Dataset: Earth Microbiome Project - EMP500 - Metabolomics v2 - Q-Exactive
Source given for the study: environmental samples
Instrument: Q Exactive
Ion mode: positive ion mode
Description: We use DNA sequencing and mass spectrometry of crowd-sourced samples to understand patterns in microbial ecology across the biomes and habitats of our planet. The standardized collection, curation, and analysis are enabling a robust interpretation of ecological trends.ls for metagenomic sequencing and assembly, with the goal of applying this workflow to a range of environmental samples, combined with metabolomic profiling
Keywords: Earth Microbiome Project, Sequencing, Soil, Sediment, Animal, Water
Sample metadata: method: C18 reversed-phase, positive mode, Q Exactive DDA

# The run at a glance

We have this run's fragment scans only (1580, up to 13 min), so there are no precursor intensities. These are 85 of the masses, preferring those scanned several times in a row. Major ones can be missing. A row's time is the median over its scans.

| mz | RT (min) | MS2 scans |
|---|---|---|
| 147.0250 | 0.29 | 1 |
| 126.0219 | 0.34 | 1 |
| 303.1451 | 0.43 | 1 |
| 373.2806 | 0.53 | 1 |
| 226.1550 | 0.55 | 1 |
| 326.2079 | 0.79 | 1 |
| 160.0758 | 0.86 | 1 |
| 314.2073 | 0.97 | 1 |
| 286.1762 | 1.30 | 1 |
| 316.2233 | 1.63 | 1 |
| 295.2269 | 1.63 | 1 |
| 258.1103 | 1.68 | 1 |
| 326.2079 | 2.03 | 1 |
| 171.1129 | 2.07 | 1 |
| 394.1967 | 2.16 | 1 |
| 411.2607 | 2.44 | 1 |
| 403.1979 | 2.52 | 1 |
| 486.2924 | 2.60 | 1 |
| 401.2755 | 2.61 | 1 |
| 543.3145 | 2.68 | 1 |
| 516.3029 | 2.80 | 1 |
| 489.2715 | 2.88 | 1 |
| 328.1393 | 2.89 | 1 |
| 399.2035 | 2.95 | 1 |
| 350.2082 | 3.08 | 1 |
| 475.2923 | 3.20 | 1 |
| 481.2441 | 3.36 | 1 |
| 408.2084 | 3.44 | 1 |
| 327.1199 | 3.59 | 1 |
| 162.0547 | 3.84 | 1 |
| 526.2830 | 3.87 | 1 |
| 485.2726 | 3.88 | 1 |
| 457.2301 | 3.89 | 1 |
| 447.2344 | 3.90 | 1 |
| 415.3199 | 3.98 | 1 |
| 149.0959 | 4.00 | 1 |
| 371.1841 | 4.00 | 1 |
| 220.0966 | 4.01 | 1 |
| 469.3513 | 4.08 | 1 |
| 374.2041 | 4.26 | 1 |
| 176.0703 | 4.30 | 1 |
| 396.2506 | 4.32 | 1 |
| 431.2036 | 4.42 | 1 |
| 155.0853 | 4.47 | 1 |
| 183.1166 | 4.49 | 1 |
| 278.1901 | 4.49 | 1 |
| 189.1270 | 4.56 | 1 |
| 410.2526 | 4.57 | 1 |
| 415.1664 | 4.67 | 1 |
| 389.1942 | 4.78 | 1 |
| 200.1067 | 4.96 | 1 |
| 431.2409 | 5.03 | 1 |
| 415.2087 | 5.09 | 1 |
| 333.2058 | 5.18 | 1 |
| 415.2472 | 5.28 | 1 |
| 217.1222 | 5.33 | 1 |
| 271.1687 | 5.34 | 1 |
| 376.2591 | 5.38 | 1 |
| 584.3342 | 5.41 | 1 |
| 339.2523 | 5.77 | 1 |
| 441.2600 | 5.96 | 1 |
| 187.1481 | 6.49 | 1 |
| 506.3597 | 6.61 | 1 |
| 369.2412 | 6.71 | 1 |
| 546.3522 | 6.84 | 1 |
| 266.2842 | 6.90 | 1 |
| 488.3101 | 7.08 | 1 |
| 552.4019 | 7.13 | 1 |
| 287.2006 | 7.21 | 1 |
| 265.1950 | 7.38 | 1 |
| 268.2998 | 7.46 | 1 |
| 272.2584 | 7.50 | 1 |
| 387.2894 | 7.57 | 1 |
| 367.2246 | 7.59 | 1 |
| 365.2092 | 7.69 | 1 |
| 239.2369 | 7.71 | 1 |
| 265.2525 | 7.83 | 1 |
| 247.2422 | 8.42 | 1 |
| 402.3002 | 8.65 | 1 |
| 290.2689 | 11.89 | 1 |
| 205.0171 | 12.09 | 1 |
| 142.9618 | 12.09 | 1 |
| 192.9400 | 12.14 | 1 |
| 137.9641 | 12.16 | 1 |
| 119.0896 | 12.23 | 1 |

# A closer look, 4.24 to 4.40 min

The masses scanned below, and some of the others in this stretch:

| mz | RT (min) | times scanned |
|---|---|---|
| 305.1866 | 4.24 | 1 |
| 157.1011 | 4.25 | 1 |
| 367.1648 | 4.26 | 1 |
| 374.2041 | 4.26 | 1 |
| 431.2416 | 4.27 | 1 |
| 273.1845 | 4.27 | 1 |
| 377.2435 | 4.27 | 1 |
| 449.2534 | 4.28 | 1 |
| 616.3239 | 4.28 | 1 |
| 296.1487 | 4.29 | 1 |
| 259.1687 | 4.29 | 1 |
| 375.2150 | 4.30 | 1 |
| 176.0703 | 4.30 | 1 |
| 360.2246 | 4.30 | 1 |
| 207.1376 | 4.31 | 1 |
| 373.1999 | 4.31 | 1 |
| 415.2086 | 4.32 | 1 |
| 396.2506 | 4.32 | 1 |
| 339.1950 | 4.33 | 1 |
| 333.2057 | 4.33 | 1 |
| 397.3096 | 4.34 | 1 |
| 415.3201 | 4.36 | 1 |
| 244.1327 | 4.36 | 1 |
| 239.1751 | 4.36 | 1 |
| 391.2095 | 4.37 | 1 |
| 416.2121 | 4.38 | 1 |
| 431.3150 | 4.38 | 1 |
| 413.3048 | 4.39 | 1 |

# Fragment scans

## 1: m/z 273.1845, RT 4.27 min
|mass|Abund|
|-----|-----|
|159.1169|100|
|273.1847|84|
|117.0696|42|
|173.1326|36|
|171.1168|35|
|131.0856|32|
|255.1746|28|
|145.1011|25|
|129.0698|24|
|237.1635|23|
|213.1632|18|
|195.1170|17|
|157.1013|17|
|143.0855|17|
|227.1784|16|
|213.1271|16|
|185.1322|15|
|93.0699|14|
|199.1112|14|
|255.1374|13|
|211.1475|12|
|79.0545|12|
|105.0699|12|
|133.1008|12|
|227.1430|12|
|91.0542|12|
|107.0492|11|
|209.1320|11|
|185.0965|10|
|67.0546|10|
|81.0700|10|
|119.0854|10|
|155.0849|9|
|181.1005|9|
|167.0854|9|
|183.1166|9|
Tentatively the lipid FA 18:5;O (C18H26O3, [M+H-H2O]+).
Peak formulas, by exact mass:
67.0546 C5H7+
79.0545 C6H7+
81.0700 C6H9+
91.0542 C7H7+
93.0699 C7H9+
105.0699 C8H9+
107.0492 C7H7O+
117.0696 C9H9+
119.0854 C9H11+
129.0698 C10H9+
131.0856 C10H11+
133.1008 C10H13+
143.0855 C11H11+
145.1011 C11H13+
155.0849 C12H11+
157.1013 C12H13+
159.1169 C12H15+
171.1168 C13H15+
173.1326 C13H17+
183.1166 C14H15+
185.0965 C13H13O+
185.1322 C14H17+
195.1170 C15H15+
199.1112 C14H15O+
209.1320 C16H17+
211.1475 C16H19+
213.1271 C15H17O+
213.1632 C16H21+
227.1430 C16H19O+
227.1784 C17H23+
237.1635 C18H21+
255.1746 C18H23O+
273.1847 precursor

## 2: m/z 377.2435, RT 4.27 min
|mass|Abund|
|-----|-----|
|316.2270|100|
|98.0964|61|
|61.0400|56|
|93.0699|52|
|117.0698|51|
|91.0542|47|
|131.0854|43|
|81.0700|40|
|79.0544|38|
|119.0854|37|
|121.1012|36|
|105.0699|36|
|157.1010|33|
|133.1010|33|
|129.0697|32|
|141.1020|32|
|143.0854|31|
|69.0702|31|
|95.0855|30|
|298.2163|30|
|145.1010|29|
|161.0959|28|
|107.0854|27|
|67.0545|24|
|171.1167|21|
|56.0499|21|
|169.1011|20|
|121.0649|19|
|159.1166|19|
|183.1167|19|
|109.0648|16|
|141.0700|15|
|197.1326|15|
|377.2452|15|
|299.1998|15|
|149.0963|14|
Best ion formula, uncertain: C21H33N2O4+.
Peak formulas, by exact mass:
56.0499 C3H6N+
67.0545 C5H7+
69.0702 C5H9+
79.0544 C6H7+
81.0700 C6H9+
91.0542 C7H7+
93.0699 C7H9+
95.0855 C7H11+
98.0964 C6H12N+
105.0699 C8H9+
107.0854 C8H11+
109.0648 C7H9O+
117.0698 C9H9+
119.0854 C9H11+
121.0649 C8H9O+
121.1012 C9H13+
129.0697 C10H9+
131.0854 C10H11+
133.1010 C10H13+
141.0700 C11H9+
141.1020 C7H13N2O+
143.0854 C11H11+
145.1010 C11H13+
149.0963 C10H13O+
157.1010 C12H13+
159.1166 C12H15+
161.0959 C11H13O+
169.1011 C13H13+
171.1167 C13H15+
183.1167 C14H15+
197.1326 C15H17+
298.2163 C20H28NO+
299.1998 C20H27O2+
316.2270 C20H30NO2+
377.2452 precursor

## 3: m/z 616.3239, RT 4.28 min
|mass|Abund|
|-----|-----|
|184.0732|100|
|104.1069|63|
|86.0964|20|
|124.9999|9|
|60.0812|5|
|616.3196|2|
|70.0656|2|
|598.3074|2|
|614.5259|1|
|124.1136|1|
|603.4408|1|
Tentatively the lipid LPC 22:6;O3 (C30H50NO10P, [M+H]+).
Peak formulas, by exact mass:
60.0812 C3H10N+
86.0964 C5H12N+
104.1069 C5H14NO+
124.9999 C2H6O4P+
184.0732 C5H15NO4P+
616.3196 precursor

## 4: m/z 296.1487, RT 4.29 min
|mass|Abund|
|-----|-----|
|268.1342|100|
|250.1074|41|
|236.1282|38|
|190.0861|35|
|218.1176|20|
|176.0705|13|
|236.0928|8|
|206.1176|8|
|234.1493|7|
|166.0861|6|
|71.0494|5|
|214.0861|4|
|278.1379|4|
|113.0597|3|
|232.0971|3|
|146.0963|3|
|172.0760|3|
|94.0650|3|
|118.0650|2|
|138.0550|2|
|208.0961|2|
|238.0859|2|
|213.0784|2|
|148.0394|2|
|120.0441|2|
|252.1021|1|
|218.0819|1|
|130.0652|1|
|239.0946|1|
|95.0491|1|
Best ion formula, uncertain: C15H22NO5+.
Peak formulas, by exact mass:
71.0494 C4H7O+
166.0861 C9H12NO2+
176.0705 C10H10NO2+
190.0861 C11H12NO2+
206.1176 C12H16NO2+
214.0861 C13H12NO2+
218.1176 C13H16NO2+
234.1493 C14H20NO2+
236.1282 C13H18NO3+
250.1074 C13H16NO4+
278.1379 C15H20NO4+

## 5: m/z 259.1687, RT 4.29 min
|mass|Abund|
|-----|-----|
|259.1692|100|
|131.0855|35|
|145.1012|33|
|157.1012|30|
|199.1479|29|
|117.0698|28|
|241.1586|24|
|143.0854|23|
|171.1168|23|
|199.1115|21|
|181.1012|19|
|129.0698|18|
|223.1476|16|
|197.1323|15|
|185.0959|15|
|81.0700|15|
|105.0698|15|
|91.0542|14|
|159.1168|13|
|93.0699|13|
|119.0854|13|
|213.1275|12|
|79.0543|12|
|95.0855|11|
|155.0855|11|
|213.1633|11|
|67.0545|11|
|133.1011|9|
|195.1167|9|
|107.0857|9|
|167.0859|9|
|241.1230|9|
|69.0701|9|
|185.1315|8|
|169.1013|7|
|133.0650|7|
The ion is C17H23O2+.
Peak formulas, by exact mass:
67.0545 C5H7+
69.0701 C5H9+
79.0543 C6H7+
81.0700 C6H9+
91.0542 C7H7+
93.0699 C7H9+
95.0855 C7H11+
105.0698 C8H9+
107.0857 C8H11+
117.0698 C9H9+
119.0854 C9H11+
129.0698 C10H9+
131.0855 C10H11+
133.0650 C9H9O+
133.1011 C10H13+
143.0854 C11H11+
145.1012 C11H13+
155.0855 C12H11+
157.1012 C12H13+
159.1168 C12H15+
169.1013 C13H13+
171.1168 C13H15+
181.1012 C14H13+
185.0959 C13H13O+
185.1315 C14H17+
195.1167 C15H15+
197.1323 C15H17+
199.1115 C14H15O+
199.1479 C15H19+
213.1275 C15H17O+
213.1633 C16H21+
223.1476 C17H19+
241.1586 C17H21O+
259.1692 precursor

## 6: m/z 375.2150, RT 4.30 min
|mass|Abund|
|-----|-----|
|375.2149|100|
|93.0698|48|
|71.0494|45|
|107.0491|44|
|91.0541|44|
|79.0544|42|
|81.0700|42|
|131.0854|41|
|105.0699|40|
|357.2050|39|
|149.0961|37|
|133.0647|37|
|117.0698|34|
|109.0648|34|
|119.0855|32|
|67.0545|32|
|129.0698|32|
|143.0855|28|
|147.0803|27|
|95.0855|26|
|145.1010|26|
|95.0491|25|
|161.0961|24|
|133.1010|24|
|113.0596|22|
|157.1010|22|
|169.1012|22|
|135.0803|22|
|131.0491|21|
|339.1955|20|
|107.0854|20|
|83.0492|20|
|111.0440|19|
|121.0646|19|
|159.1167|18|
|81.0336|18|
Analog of Canrenoic acid (CC12CCC(=O)C=C1C=CC1C2CCC2(C)C1CCC2(O)CCC(=O)O); mass difference +15.9949, +O. 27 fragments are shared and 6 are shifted. Ion C22H31O5+, neutral C22H30O5. The link is tentative.
Peak formulas, by exact mass:
67.0545 C5H7+
71.0494 C4H7O+
79.0544 C6H7+
81.0700 C6H9+
83.0492 C5H7O+
91.0541 C7H7+
93.0698 C7H9+
95.0491 C6H7O+
95.0855 C7H11+
105.0699 C8H9+
107.0491 C7H7O+
107.0854 C8H11+
109.0648 C7H9O+
111.0440 C6H7O2+
113.0596 C6H9O2+
117.0698 C9H9+
119.0855 C9H11+
121.0646 C8H9O+
129.0698 C10H9+
131.0854 C10H11+
133.0647 C9H9O+
133.1010 C10H13+
135.0803 C9H11O+
143.0855 C11H11+
145.1010 C11H13+
147.0803 C10H11O+
149.0961 C10H13O+
157.1010 C12H13+
159.1167 C12H15+
161.0961 C11H13O+
169.1012 C13H13+
375.2149 precursor

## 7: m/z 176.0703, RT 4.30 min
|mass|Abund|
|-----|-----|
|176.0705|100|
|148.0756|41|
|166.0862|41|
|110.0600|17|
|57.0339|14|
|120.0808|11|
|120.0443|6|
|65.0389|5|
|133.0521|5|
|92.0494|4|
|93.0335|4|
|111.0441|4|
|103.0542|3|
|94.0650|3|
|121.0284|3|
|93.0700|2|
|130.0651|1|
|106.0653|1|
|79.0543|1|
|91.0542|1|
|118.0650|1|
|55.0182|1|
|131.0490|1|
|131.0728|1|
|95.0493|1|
The ion is C10H10NO2+.
Peak formulas, by exact mass:
57.0339 C3H5O+
65.0389 C5H5+
92.0494 C6H6N+
93.0335 C6H5O+
93.0700 C7H9+
94.0650 C6H8N+
103.0542 C8H7+
110.0600 C6H8NO+
111.0441 C6H7O2+
120.0443 C7H6NO+
120.0808 C8H10N+
121.0284 C7H5O2+
133.0521 C8H7NO+•
148.0756 C9H10NO+
176.0705 precursor

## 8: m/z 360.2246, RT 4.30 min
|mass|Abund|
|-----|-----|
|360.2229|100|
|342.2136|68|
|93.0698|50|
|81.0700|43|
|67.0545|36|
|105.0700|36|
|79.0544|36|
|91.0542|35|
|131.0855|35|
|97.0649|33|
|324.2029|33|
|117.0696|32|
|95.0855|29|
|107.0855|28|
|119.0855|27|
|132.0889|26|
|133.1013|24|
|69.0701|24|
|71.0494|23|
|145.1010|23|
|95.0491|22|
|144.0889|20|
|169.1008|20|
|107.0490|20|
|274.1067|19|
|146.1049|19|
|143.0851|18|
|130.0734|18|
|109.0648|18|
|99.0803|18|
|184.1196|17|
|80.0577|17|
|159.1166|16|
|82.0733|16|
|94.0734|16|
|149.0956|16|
The ion is C22H31O4+. What was isolated is the M+1 isotope of that ion.

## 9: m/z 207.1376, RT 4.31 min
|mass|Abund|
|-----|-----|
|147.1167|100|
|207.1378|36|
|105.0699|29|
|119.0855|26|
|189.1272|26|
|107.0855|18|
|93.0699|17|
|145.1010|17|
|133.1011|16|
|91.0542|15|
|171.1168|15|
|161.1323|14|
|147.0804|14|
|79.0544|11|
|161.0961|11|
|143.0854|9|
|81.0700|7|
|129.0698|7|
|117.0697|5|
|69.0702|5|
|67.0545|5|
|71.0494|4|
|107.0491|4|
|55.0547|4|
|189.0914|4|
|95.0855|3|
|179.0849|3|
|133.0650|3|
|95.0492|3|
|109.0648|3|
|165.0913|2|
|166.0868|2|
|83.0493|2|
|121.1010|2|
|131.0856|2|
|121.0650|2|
The ion is C13H19O2+.
Peak formulas, by exact mass:
67.0545 C5H7+
69.0702 C5H9+
71.0494 C4H7O+
79.0544 C6H7+
81.0700 C6H9+
91.0542 C7H7+
93.0699 C7H9+
105.0699 C8H9+
107.0491 C7H7O+
107.0855 C8H11+
117.0697 C9H9+
119.0855 C9H11+
129.0698 C10H9+
133.1011 C10H13+
143.0854 C11H11+
145.1010 C11H13+
147.0804 C10H11O+
147.1167 C11H15+
161.0961 C11H13O+
161.1323 C12H17+
171.1168 C13H15+
189.1272 C13H17O+
207.1378 precursor

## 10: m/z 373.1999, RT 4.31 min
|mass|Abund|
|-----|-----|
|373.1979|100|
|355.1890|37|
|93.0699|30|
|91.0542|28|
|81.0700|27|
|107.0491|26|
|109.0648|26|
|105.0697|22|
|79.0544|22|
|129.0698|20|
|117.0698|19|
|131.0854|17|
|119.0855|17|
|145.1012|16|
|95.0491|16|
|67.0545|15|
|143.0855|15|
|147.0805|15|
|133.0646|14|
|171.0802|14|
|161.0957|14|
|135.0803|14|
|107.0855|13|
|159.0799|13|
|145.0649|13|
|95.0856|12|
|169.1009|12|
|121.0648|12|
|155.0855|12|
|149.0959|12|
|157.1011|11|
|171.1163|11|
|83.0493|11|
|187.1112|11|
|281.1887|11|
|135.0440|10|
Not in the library, but it fragments like Bufarenogin (CC12CCC(O)CC1CCC1C2C(=O)C(O)C2(C)C(c3ccc(=O)oc3)CCC12O) offset by -44.0262 = -C2H4O. 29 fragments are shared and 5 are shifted. Formula C22H28O5, [M+H]+. Treat the relationship as a lead only.
Peak formulas, by exact mass:
67.0545 C5H7+
79.0544 C6H7+
81.0700 C6H9+
91.0542 C7H7+
93.0699 C7H9+
95.0491 C6H7O+
95.0856 C7H11+
105.0697 C8H9+
107.0491 C7H7O+
107.0855 C8H11+
109.0648 C7H9O+
117.0698 C9H9+
119.0855 C9H11+
121.0648 C8H9O+
129.0698 C10H9+
131.0854 C10H11+
133.0646 C9H9O+
143.0855 C11H11+
145.0649 C10H9O+
145.1012 C11H13+
147.0805 C10H11O+
149.0959 C10H13O+
155.0855 C12H11+
157.1011 C12H13+
159.0799 C11H11O+
161.0957 C11H13O+
169.1009 C13H13+
171.0802 C12H11O+
171.1163 C13H15+
355.1890 C22H27O4+
373.1979 precursor

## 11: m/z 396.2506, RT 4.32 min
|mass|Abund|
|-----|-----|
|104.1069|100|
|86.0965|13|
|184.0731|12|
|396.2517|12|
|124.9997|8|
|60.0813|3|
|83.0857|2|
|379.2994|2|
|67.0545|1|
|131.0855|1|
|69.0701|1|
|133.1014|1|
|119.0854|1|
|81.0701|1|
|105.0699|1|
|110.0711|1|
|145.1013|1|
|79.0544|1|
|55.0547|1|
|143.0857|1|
Ion C18H39NO6P+, likely [M+H]+ of C18H38NO6P; structure open. Class: Glycerophospholipids.
Peak formulas, by exact mass:
86.0965 C5H12N+
104.1069 C5H14NO+
124.9997 C2H6O4P+
184.0731 C5H15NO4P+
396.2517 precursor

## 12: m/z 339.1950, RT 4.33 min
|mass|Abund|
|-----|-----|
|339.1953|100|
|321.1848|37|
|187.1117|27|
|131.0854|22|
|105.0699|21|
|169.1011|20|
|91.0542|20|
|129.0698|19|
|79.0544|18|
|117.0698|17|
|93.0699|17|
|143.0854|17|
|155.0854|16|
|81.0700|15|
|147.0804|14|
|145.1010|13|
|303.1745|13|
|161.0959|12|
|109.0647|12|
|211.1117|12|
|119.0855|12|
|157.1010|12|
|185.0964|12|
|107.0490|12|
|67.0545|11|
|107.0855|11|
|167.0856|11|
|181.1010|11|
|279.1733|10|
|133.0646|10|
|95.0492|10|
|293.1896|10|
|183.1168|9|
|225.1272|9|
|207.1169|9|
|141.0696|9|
The ion is C22H27O3+.
Peak formulas, by exact mass:
67.0545 C5H7+
79.0544 C6H7+
81.0700 C6H9+
91.0542 C7H7+
93.0699 C7H9+
95.0492 C6H7O+
105.0699 C8H9+
107.0490 C7H7O+
107.0855 C8H11+
109.0647 C7H9O+
117.0698 C9H9+
119.0855 C9H11+
129.0698 C10H9+
131.0854 C10H11+
133.0646 C9H9O+
141.0696 C11H9+
143.0854 C11H11+
145.1010 C11H13+
147.0804 C10H11O+
155.0854 C12H11+
157.1010 C12H13+
161.0959 C11H13O+
167.0856 C13H11+
169.1011 C13H13+
181.1010 C14H13+
183.1168 C14H15+
185.0964 C13H13O+
187.1117 C13H15O+
207.1169 C16H15+
211.1117 C15H15O+
225.1272 C16H17O+
279.1733 C20H23O+
293.1896 C21H25O+
303.1745 C22H23O+
321.1848 C22H25O2+
339.1953 precursor

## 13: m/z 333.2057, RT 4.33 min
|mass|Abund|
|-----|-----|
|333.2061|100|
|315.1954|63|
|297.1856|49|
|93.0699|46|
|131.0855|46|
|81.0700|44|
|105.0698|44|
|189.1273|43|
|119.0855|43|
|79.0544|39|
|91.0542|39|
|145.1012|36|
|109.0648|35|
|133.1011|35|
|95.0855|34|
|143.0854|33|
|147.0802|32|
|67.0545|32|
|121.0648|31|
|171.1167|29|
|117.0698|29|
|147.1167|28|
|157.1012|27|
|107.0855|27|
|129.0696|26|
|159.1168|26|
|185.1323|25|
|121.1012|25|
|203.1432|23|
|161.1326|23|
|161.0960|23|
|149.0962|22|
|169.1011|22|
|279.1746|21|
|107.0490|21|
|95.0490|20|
The ion is C20H29O4+.
Peak formulas, by exact mass:
67.0545 C5H7+
79.0544 C6H7+
81.0700 C6H9+
91.0542 C7H7+
93.0699 C7H9+
95.0490 C6H7O+
95.0855 C7H11+
105.0698 C8H9+
107.0490 C7H7O+
107.0855 C8H11+
109.0648 C7H9O+
117.0698 C9H9+
119.0855 C9H11+
121.0648 C8H9O+
121.1012 C9H13+
129.0696 C10H9+
131.0855 C10H11+
133.1011 C10H13+
143.0854 C11H11+
145.1012 C11H13+
147.0802 C10H11O+
147.1167 C11H15+
149.0962 C10H13O+
157.1012 C12H13+
159.1168 C12H15+
161.0960 C11H13O+
161.1326 C12H17+
169.1011 C13H13+
171.1167 C13H15+
185.1323 C14H17+
189.1273 C13H17O+
203.1432 C14H19O+
279.1746 C20H23O+
297.1856 C20H25O2+
315.1954 C20H27O3+
333.2061 precursor

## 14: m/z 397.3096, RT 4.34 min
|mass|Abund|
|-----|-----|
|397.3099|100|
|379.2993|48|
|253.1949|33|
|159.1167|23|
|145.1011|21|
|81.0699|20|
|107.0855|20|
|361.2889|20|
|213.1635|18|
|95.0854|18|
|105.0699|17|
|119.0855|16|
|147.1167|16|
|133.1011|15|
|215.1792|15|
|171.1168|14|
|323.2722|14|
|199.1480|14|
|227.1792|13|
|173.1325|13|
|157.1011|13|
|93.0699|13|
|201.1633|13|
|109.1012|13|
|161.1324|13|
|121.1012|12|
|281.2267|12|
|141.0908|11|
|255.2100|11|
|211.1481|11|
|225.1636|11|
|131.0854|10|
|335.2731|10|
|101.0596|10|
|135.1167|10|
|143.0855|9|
The ion is C27H41O2+. Class: Steroids and steroid derivatives.
Peak formulas, by exact mass:
81.0699 C6H9+
93.0699 C7H9+
95.0854 C7H11+
101.0596 C5H9O2+
105.0699 C8H9+
107.0855 C8H11+
109.1012 C8H13+
119.0855 C9H11+
121.1012 C9H13+
131.0854 C10H11+
133.1011 C10H13+
135.1167 C10H15+
141.0908 C8H13O2+
143.0855 C11H11+
145.1011 C11H13+
147.1167 C11H15+
157.1011 C12H13+
159.1167 C12H15+
161.1324 C12H17+
171.1168 C13H15+
173.1325 C13H17+
199.1480 C15H19+
201.1633 C15H21+
211.1481 C16H19+
213.1635 C16H21+
215.1792 C16H23+
225.1636 C17H21+
227.1792 C17H23+
253.1949 C19H25+
255.2100 C19H27+
281.2267 C21H29+
323.2722 C24H35+
335.2731 C25H35+
361.2889 C27H37+
379.2993 C27H39O+
397.3099 precursor

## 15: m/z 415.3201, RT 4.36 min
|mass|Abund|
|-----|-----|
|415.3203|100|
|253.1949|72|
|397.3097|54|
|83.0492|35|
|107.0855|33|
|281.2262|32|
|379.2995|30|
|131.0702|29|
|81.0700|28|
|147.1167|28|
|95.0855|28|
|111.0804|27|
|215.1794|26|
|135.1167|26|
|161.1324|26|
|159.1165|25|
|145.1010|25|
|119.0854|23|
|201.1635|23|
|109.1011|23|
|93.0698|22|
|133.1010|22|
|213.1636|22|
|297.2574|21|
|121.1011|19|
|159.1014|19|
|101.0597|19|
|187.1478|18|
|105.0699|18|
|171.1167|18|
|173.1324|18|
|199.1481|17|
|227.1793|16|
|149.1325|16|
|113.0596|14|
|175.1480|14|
The ion is C27H43O3+. Class: Steroids and steroid derivatives.
Peak formulas, by exact mass:
81.0700 C6H9+
83.0492 C5H7O+
93.0698 C7H9+
95.0855 C7H11+
101.0597 C5H9O2+
105.0699 C8H9+
107.0855 C8H11+
109.1011 C8H13+
111.0804 C7H11O+
113.0596 C6H9O2+
119.0854 C9H11+
121.1011 C9H13+
131.0702 C6H11O3+
133.1010 C10H13+
135.1167 C10H15+
145.1010 C11H13+
147.1167 C11H15+
149.1325 C11H17+
159.1014 C8H15O3+
159.1165 C12H15+
161.1324 C12H17+
171.1167 C13H15+
173.1324 C13H17+
175.1480 C13H19+
187.1478 C14H19+
199.1481 C15H19+
201.1635 C15H21+
213.1636 C16H21+
215.1794 C16H23+
227.1793 C17H23+
253.1949 C19H25+
281.2262 C21H29+
297.2574 C22H33+
379.2995 C27H39O+
397.3097 C27H41O2+
415.3203 precursor

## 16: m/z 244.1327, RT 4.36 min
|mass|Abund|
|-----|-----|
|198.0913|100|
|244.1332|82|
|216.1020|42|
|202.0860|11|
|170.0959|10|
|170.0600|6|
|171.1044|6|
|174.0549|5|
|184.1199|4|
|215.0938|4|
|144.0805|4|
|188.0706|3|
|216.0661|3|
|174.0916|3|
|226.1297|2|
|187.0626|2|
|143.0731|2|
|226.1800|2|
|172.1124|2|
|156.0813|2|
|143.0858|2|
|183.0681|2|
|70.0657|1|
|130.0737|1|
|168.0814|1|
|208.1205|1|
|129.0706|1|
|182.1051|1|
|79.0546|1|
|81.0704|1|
The ion is C15H18NO2+.
Peak formulas, by exact mass:
170.0600 C11H8NO+
170.0959 C12H12N+
174.0549 C10H8NO2+
198.0913 C13H12NO+
202.0860 C12H12NO2+
216.1020 C13H14NO2+
244.1332 precursor

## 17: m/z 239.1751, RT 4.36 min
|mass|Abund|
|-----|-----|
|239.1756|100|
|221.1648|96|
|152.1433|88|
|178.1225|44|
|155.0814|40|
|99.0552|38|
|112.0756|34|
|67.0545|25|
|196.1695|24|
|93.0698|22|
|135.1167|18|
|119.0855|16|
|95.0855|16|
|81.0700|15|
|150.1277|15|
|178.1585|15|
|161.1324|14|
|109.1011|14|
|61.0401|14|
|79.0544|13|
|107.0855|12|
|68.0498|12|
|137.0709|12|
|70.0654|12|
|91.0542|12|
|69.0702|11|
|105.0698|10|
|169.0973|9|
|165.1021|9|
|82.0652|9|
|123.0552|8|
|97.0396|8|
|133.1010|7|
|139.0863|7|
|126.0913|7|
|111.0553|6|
The ion is C13H23N2O2+.
Peak formulas, by exact mass:
67.0545 C5H7+
68.0498 C4H6N+
69.0702 C5H9+
70.0654 C4H8N+
79.0544 C6H7+
81.0700 C6H9+
82.0652 C5H8N+
91.0542 C7H7+
93.0698 C7H9+
95.0855 C7H11+
97.0396 C4H5N2O+
99.0552 C4H7N2O+
105.0698 C8H9+
107.0855 C8H11+
109.1011 C8H13+
111.0553 C5H7N2O+
112.0756 C6H10NO+
119.0855 C9H11+
123.0552 C6H7N2O+
126.0913 C7H12NO+
133.1010 C10H13+
135.1167 C10H15+
137.0709 C7H9N2O+
139.0863 C7H11N2O+
150.1277 C10H16N+
152.1433 C10H18N+
155.0814 C7H11N2O2+
161.1324 C12H17+
165.1021 C9H13N2O+
169.0973 C8H13N2O2+
178.1225 C11H16NO+
178.1585 C12H20N+
196.1695 C12H22NO+
221.1648 C13H21N2O+
239.1756 precursor

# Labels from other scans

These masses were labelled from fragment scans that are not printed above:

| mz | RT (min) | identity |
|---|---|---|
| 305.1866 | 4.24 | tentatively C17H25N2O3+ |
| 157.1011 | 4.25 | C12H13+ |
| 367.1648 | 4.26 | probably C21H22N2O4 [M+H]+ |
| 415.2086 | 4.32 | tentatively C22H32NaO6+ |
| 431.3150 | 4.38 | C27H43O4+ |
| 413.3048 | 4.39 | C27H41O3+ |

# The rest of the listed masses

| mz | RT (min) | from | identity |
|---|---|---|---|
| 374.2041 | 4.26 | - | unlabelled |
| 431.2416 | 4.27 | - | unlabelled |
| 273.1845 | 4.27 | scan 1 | tentatively FA 18:5;O, C18H26O3 [M+H-H2O]+ |
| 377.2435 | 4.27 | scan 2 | tentatively C21H33N2O4+ |
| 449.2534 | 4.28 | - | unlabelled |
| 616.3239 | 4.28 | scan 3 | tentatively LPC 22:6;O3, C30H50NO10P [M+H]+ |
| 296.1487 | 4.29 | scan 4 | tentatively C15H22NO5+ |
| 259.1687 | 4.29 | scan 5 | C17H23O2+ |
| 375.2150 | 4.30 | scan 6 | C22H31O5+ |
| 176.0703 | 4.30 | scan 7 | C10H10NO2+ |
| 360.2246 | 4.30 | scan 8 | perhaps an isotope peak of C22H31O4+ |
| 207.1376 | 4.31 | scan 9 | C13H19O2+ |
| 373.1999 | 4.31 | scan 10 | probably C22H28O5 [M+H]+ |
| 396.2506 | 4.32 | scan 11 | probably C18H38NO6P [M+H]+ |
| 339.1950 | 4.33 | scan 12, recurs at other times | C22H27O3+ (perhaps background, or a peak's tail) |
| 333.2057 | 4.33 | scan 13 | C20H29O4+ |
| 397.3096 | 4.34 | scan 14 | C27H41O2+ |
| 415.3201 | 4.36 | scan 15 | C27H43O3+ |
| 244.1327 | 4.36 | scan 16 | C15H18NO2+ |
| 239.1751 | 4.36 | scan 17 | C13H23N2O2+ |
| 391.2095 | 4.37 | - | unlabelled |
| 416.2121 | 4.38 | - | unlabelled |